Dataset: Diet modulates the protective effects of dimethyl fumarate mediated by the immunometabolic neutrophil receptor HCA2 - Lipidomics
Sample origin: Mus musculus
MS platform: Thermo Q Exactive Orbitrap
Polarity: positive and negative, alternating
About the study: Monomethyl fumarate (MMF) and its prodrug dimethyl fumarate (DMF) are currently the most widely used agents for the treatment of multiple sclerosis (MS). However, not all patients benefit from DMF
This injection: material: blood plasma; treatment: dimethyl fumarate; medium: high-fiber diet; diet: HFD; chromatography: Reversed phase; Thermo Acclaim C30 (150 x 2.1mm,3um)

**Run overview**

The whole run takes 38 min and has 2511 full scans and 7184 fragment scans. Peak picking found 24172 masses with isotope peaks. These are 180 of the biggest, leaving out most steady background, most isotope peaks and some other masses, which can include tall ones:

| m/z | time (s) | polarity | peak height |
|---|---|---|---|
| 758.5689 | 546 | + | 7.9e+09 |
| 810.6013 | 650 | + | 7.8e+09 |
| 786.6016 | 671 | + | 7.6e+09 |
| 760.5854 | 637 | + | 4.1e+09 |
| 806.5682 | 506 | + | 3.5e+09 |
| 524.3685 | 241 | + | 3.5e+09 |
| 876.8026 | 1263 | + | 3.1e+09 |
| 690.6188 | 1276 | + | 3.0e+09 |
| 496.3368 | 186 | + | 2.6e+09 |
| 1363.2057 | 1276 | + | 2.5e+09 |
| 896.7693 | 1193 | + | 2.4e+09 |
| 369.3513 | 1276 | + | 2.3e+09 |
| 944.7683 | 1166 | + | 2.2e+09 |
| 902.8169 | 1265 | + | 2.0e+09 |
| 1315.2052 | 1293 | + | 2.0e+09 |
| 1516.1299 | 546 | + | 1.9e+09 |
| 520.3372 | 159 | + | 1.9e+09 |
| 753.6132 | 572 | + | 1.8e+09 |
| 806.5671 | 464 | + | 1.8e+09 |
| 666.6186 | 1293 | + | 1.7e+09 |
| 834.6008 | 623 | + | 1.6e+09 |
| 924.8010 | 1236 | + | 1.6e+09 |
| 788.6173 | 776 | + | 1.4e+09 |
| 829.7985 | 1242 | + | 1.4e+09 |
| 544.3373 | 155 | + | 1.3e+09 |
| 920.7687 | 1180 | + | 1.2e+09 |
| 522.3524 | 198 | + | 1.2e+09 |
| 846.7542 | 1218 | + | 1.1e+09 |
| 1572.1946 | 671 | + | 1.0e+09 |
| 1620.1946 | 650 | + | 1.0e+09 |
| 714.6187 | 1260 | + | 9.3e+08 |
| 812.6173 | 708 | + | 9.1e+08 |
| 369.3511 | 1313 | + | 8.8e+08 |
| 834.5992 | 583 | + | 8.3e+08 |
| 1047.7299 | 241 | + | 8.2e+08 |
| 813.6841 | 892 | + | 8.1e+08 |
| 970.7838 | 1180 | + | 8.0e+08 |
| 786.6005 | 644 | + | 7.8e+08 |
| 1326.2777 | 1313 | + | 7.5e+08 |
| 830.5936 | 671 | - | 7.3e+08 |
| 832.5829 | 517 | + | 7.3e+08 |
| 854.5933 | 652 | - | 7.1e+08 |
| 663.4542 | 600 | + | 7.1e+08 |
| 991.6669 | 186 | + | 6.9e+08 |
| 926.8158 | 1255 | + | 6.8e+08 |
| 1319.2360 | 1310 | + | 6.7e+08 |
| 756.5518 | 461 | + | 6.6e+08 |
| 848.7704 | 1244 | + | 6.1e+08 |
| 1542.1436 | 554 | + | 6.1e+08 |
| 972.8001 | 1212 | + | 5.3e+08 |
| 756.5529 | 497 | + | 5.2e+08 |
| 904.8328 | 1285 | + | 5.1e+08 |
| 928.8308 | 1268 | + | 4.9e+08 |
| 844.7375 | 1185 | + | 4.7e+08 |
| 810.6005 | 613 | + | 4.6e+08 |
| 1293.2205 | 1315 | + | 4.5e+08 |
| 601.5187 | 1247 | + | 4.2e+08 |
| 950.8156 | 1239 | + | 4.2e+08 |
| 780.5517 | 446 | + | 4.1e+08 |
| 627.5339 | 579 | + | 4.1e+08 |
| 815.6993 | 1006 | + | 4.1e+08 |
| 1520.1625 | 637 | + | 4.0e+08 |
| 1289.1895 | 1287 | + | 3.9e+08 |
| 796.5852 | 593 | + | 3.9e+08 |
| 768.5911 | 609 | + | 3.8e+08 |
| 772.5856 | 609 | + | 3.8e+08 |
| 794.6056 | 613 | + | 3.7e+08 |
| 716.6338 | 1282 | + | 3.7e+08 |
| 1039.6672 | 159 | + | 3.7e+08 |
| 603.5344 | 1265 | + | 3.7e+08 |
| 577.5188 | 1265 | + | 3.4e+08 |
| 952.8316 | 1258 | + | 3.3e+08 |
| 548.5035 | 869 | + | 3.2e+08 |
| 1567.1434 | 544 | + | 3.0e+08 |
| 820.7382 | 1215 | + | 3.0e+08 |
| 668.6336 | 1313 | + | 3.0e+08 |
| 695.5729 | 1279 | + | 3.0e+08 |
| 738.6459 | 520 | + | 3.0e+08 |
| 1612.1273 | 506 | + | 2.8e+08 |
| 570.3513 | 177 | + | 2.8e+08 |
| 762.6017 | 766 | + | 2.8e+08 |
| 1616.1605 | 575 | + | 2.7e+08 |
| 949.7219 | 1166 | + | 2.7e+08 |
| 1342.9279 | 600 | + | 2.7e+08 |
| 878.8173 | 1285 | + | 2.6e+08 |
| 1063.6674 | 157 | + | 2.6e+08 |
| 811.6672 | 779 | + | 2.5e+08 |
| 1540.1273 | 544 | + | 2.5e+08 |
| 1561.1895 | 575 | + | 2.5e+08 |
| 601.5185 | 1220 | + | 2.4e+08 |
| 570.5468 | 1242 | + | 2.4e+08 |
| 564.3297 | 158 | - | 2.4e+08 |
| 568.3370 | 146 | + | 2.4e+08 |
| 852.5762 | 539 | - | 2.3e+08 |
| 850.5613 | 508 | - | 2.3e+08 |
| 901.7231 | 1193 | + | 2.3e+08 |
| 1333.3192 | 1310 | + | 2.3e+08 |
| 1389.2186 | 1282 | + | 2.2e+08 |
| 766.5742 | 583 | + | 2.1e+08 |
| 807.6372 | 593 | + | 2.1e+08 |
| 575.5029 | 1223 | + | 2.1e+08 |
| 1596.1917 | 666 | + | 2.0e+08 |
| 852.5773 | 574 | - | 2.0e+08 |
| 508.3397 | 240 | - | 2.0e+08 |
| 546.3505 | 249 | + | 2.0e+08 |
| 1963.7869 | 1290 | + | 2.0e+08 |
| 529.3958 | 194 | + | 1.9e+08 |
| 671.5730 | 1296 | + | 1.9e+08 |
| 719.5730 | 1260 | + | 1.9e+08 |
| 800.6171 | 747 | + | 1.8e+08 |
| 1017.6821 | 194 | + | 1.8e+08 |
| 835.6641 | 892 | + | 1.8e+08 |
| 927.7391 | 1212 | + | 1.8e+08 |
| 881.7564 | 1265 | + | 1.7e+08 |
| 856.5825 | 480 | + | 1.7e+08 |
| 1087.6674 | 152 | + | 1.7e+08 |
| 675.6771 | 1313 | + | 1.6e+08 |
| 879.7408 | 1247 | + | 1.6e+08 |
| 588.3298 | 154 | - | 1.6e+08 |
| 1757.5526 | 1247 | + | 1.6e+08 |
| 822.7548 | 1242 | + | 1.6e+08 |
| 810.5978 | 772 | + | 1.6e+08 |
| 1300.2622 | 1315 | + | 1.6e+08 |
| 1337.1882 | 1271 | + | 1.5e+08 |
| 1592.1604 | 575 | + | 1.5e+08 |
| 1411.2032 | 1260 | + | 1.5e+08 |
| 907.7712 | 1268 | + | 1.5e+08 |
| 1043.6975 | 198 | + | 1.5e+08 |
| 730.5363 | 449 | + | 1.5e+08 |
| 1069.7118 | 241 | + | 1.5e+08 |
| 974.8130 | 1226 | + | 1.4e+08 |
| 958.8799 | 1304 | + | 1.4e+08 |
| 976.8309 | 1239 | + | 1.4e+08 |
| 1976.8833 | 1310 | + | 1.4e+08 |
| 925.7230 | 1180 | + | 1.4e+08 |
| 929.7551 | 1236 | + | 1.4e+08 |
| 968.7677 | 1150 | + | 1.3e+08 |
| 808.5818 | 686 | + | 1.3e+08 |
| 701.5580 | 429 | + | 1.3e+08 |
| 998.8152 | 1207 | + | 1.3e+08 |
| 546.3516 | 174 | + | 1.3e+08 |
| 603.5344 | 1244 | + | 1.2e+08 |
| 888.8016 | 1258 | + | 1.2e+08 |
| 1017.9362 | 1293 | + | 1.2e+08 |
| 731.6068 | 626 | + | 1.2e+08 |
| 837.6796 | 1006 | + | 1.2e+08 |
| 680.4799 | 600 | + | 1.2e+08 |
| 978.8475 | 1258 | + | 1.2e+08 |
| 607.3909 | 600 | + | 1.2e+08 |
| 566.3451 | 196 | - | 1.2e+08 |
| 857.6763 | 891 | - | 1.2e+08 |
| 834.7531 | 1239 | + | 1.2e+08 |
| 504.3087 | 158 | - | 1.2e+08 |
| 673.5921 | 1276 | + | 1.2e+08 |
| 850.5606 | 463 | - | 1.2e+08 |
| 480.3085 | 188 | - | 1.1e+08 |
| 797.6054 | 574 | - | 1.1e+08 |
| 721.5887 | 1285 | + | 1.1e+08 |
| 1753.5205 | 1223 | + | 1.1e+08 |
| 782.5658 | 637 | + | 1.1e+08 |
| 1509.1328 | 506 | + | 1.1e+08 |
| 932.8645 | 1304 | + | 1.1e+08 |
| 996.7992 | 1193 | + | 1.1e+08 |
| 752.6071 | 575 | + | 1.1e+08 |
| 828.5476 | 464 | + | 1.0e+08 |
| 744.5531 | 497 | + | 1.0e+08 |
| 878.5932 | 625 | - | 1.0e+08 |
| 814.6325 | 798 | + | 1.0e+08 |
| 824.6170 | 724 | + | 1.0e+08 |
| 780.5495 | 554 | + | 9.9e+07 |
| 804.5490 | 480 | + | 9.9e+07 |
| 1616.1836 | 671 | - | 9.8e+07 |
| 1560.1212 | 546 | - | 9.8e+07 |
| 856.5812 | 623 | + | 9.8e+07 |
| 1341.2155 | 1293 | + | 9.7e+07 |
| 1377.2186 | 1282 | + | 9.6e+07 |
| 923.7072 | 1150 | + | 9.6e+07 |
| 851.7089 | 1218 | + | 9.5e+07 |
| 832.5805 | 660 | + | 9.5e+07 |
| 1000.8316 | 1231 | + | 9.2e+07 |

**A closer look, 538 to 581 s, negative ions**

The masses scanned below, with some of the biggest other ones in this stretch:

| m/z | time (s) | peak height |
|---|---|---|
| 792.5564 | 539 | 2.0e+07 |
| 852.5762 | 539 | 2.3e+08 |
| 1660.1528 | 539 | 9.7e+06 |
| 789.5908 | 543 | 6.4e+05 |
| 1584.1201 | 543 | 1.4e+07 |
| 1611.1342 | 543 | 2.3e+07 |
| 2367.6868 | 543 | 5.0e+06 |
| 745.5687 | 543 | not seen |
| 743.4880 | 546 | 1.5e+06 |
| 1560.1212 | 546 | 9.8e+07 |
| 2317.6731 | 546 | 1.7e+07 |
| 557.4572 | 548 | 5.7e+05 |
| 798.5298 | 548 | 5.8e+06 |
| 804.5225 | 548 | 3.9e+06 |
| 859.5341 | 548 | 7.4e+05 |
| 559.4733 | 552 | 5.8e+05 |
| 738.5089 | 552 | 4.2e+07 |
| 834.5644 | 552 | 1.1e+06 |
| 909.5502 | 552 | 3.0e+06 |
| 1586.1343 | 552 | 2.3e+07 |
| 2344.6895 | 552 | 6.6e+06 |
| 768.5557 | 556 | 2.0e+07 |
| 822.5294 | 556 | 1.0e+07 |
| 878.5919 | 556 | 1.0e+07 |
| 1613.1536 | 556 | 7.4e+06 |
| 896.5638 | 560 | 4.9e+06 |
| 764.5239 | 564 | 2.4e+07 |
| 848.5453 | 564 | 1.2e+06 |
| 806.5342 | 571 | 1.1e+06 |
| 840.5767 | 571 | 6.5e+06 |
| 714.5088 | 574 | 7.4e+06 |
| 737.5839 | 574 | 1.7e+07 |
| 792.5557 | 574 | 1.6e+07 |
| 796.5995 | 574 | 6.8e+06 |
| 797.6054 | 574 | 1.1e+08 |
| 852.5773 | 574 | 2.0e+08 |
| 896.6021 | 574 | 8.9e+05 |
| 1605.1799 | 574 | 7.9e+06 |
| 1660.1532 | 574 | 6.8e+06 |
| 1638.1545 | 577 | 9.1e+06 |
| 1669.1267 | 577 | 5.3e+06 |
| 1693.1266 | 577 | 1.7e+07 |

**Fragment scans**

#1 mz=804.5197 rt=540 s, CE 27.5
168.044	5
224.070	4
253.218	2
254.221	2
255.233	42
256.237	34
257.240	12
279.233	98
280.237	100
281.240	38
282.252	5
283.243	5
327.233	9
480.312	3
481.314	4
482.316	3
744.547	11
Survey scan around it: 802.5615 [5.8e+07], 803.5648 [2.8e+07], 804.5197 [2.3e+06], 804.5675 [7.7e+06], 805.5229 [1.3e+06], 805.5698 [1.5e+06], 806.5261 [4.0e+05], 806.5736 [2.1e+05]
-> Ion formula probably C45H75NO9P-. This ion alone may not settle the call. The spectrum may be mixed.
Annotated peaks: 279.233: C18H31O2-; 255.233: C16H31O2-; 168.044: C4H11NO4P-

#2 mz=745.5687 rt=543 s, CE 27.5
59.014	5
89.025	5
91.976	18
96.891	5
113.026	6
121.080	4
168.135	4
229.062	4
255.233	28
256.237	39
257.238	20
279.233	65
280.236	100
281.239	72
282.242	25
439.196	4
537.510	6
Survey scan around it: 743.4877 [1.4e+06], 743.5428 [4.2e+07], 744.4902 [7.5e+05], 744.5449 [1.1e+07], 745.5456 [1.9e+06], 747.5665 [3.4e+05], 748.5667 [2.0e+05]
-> Small ions: 113.026 C5H5O3-, 89.025 C3H5O3-, 59.014 C2H3O2-.

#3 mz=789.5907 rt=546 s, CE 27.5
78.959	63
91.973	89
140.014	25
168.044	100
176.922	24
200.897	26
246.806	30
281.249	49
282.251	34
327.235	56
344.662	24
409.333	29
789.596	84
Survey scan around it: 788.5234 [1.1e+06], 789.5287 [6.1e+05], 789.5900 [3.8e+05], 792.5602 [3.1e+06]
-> Ion formula probably C46H82N2O6P-. This ion alone may not settle the call. The spectrum may be mixed.
Annotated peaks: 789.596: precursor; 327.235: C22H31O2-; 281.249: C18H33O2-; 168.044: C4H11NO4P-; 78.959: O3P-

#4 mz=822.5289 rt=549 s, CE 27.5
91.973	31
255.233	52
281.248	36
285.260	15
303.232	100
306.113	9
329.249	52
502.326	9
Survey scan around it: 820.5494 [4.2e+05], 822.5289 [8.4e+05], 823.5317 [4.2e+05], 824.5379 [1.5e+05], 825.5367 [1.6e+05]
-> C45H77NO10P-; most likely C45H78NO10P as [M-H]-. No structure assigned.
Annotated peaks: 329.249: C22H33O2-; 303.232: C20H31O2-; 285.260: C21H33-; 281.248: C18H33O2-; 255.233: C16H31O2-

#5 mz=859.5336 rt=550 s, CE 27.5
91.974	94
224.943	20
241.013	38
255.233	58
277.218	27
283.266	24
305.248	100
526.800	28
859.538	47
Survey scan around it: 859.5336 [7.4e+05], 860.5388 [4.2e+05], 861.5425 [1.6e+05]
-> Level 3: PI 36:3 | C45H81O13P | [M-H]-. Only the total of carbons and double bonds is known.
Annotated peaks: 859.538: precursor; 305.248: C20H33O2-; 283.266: C18H35O2-; 277.218: C18H29O2-; 255.233: C16H31O2-; 241.013: C6H10O8P-

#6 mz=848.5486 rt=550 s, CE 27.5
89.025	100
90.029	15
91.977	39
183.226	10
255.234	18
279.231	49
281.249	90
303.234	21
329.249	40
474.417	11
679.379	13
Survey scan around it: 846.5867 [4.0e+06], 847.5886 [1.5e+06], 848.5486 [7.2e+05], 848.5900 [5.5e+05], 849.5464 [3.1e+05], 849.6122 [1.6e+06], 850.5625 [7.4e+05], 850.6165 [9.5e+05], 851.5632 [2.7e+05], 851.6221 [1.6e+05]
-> Tentatively the lipid PC 38:7 (C46H78NO8P, [M+HCOO]-).
Annotated peaks: 474.417: C27H56NO5-; 329.249: C22H33O2-; 303.234: C20H31O2-; 281.249: C18H33O2-; 255.234: C16H31O2-; 89.025: C3H5O3-

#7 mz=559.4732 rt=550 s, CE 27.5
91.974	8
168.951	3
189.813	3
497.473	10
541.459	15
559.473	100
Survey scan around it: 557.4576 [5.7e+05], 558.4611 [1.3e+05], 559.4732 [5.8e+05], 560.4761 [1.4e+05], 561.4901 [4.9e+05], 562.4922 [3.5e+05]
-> Composition C36H63O4-; not identified further.

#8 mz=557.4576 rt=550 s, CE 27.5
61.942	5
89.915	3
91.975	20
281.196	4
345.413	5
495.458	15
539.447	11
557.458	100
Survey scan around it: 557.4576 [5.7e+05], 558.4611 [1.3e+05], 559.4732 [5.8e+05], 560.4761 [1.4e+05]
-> C36H61O4-; most likely C36H62O4 as [M-H]-. No structure assigned.

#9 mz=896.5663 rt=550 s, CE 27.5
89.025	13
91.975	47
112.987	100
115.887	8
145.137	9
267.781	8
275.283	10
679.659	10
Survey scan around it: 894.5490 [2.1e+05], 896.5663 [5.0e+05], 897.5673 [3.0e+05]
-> Ion formula probably C48H83NO12P-. This ion alone may not settle the call.
Annotated peaks: 112.987: C4HO4-; 89.025: C3H5O3-

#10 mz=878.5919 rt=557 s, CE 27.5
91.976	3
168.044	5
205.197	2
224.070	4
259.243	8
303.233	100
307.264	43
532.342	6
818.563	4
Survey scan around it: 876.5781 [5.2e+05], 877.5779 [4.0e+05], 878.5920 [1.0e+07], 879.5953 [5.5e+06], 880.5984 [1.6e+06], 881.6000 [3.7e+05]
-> C49H85NO10P-; most likely C48H84NO8P as [M+HCOO]-. No structure assigned.
Annotated peaks: 532.342: C27H51NO7P-; 307.264: C20H35O2-; 303.233: C20H31O2-; 259.243: C19H31-; 168.044: C4H11NO4P-

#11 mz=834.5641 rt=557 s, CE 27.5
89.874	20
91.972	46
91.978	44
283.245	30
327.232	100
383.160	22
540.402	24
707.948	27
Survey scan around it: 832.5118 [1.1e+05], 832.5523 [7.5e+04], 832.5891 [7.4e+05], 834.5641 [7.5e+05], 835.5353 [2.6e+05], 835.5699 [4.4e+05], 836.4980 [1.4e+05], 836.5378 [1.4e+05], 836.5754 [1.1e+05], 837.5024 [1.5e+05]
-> C47H81NO9P-; most likely C46H80NO7P as [M+HCOO]-. No structure assigned. Class: Glycerophospholipids.
Annotated peaks: 283.245: C21H31-

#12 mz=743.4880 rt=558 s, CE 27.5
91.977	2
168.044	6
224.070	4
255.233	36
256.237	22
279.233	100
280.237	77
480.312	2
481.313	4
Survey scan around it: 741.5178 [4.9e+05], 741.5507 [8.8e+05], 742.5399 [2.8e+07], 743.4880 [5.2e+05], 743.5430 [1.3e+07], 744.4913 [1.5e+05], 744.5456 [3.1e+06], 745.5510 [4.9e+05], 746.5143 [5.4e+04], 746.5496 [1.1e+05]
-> Composition C40H72O10P-; not identified further.
Annotated peaks: 279.233: C18H31O2-; 255.233: C16H31O2-

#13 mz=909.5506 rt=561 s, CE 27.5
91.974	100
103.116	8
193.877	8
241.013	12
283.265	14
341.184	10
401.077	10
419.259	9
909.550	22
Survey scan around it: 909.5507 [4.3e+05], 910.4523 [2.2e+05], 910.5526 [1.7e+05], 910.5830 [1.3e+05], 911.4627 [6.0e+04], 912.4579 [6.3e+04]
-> Composition C49H82O13P-; not identified further. A better scan would help confirm this.

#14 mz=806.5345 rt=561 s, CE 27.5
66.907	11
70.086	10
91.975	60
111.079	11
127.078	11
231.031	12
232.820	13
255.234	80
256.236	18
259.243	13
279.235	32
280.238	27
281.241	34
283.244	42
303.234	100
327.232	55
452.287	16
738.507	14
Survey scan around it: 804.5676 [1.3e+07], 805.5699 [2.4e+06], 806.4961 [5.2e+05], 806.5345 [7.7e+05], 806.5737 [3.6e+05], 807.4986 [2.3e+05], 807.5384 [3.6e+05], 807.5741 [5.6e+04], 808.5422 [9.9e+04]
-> C45H77NO9P-; most likely C45H78NO9P as [M-H]-. No structure assigned. Class: Glycerophospholipids. A better scan would help confirm this. The spectrum may be mixed.
Annotated peaks: 738.507: C41H73NO8P- (C4H4O lost); 303.234: C20H31O2-; 283.244: C21H31-; 279.235: C18H31O2-; 259.243: C19H31-; 255.234: C16H31O2-; 231.031: C12H7O5-; 127.078: C7H11O2-
Structure candidates for C45H78NO9P [M-H]-, most likely first: 0.07 CCC=CCC=CCC=CCC=CCCCCCCC(=O)OCC(COP(=O)(O)OCCNC(=O)CCCCCCCCCC=CCCCCCC)OC(C)=O; 0.04 CCCCCC=CCC=CCC=CCC=CCCCC(=O)OC(COC(C)=O)COP(=O)(O)OCCNC(=O)CCCCCCCCCC=CCCCCCC; 0.04 CCC=CCC=CCC=CCC=CCCCCCCC(=O)OCC(COP(=O)(O)OCCNC(=O)CCCCC)OC(=O)CCCCCCCC=CCCCC; 0.85 not listed

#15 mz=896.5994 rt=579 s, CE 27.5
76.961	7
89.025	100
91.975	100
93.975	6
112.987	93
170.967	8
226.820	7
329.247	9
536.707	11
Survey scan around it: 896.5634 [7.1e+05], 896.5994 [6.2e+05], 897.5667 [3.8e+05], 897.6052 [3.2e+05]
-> Composition C49H87NO11P-; not identified further. This ion alone may not settle the call.
Annotated peaks: 89.025: C3H5O3-

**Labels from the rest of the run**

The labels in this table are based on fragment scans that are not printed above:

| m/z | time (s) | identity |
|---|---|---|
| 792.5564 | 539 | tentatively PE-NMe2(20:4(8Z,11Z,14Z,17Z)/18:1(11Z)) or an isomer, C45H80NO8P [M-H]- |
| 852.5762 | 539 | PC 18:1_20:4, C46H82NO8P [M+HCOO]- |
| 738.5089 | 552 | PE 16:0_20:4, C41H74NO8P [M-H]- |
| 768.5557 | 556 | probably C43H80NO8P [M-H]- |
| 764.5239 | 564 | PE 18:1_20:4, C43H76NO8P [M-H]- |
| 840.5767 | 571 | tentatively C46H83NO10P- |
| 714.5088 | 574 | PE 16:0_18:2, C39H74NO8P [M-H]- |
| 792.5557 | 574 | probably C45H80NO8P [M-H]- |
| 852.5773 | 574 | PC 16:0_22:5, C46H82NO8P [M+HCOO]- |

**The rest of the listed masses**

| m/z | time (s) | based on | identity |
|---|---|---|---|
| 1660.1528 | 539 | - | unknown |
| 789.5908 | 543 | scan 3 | tentatively C46H82N2O6P- (the spectrum may be mixed) |
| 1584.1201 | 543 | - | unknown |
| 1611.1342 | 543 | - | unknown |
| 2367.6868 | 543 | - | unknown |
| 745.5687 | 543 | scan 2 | unknown |
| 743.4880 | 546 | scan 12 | C40H72O10P- |
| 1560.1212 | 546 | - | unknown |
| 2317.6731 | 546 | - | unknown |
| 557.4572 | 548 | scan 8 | probably C36H62O4 [M-H]- |
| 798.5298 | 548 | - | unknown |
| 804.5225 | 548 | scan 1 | tentatively C45H75NO9P- (the spectrum may be mixed) |
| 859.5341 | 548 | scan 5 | PI 36:3, C45H81O13P [M-H]- |
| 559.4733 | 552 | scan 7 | probably C36H63O4- |
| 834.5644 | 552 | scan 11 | probably C46H80NO7P [M+HCOO]- |
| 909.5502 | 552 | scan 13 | probably C49H82O13P- |
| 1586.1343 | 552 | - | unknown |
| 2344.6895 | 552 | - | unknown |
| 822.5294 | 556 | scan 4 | probably C45H78NO10P [M-H]- |
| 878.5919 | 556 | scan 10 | probably C48H84NO8P [M+HCOO]- |
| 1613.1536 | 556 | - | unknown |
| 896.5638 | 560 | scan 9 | tentatively C48H83NO12P- |
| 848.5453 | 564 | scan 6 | tentatively PC 38:7, C46H78NO8P [M+HCOO]- |
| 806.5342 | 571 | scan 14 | probably C45H78NO9P [M-H]- (the spectrum may be mixed) |
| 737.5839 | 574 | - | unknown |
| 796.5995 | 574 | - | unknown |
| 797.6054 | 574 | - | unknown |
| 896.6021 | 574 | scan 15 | probably C49H87NO11P- |
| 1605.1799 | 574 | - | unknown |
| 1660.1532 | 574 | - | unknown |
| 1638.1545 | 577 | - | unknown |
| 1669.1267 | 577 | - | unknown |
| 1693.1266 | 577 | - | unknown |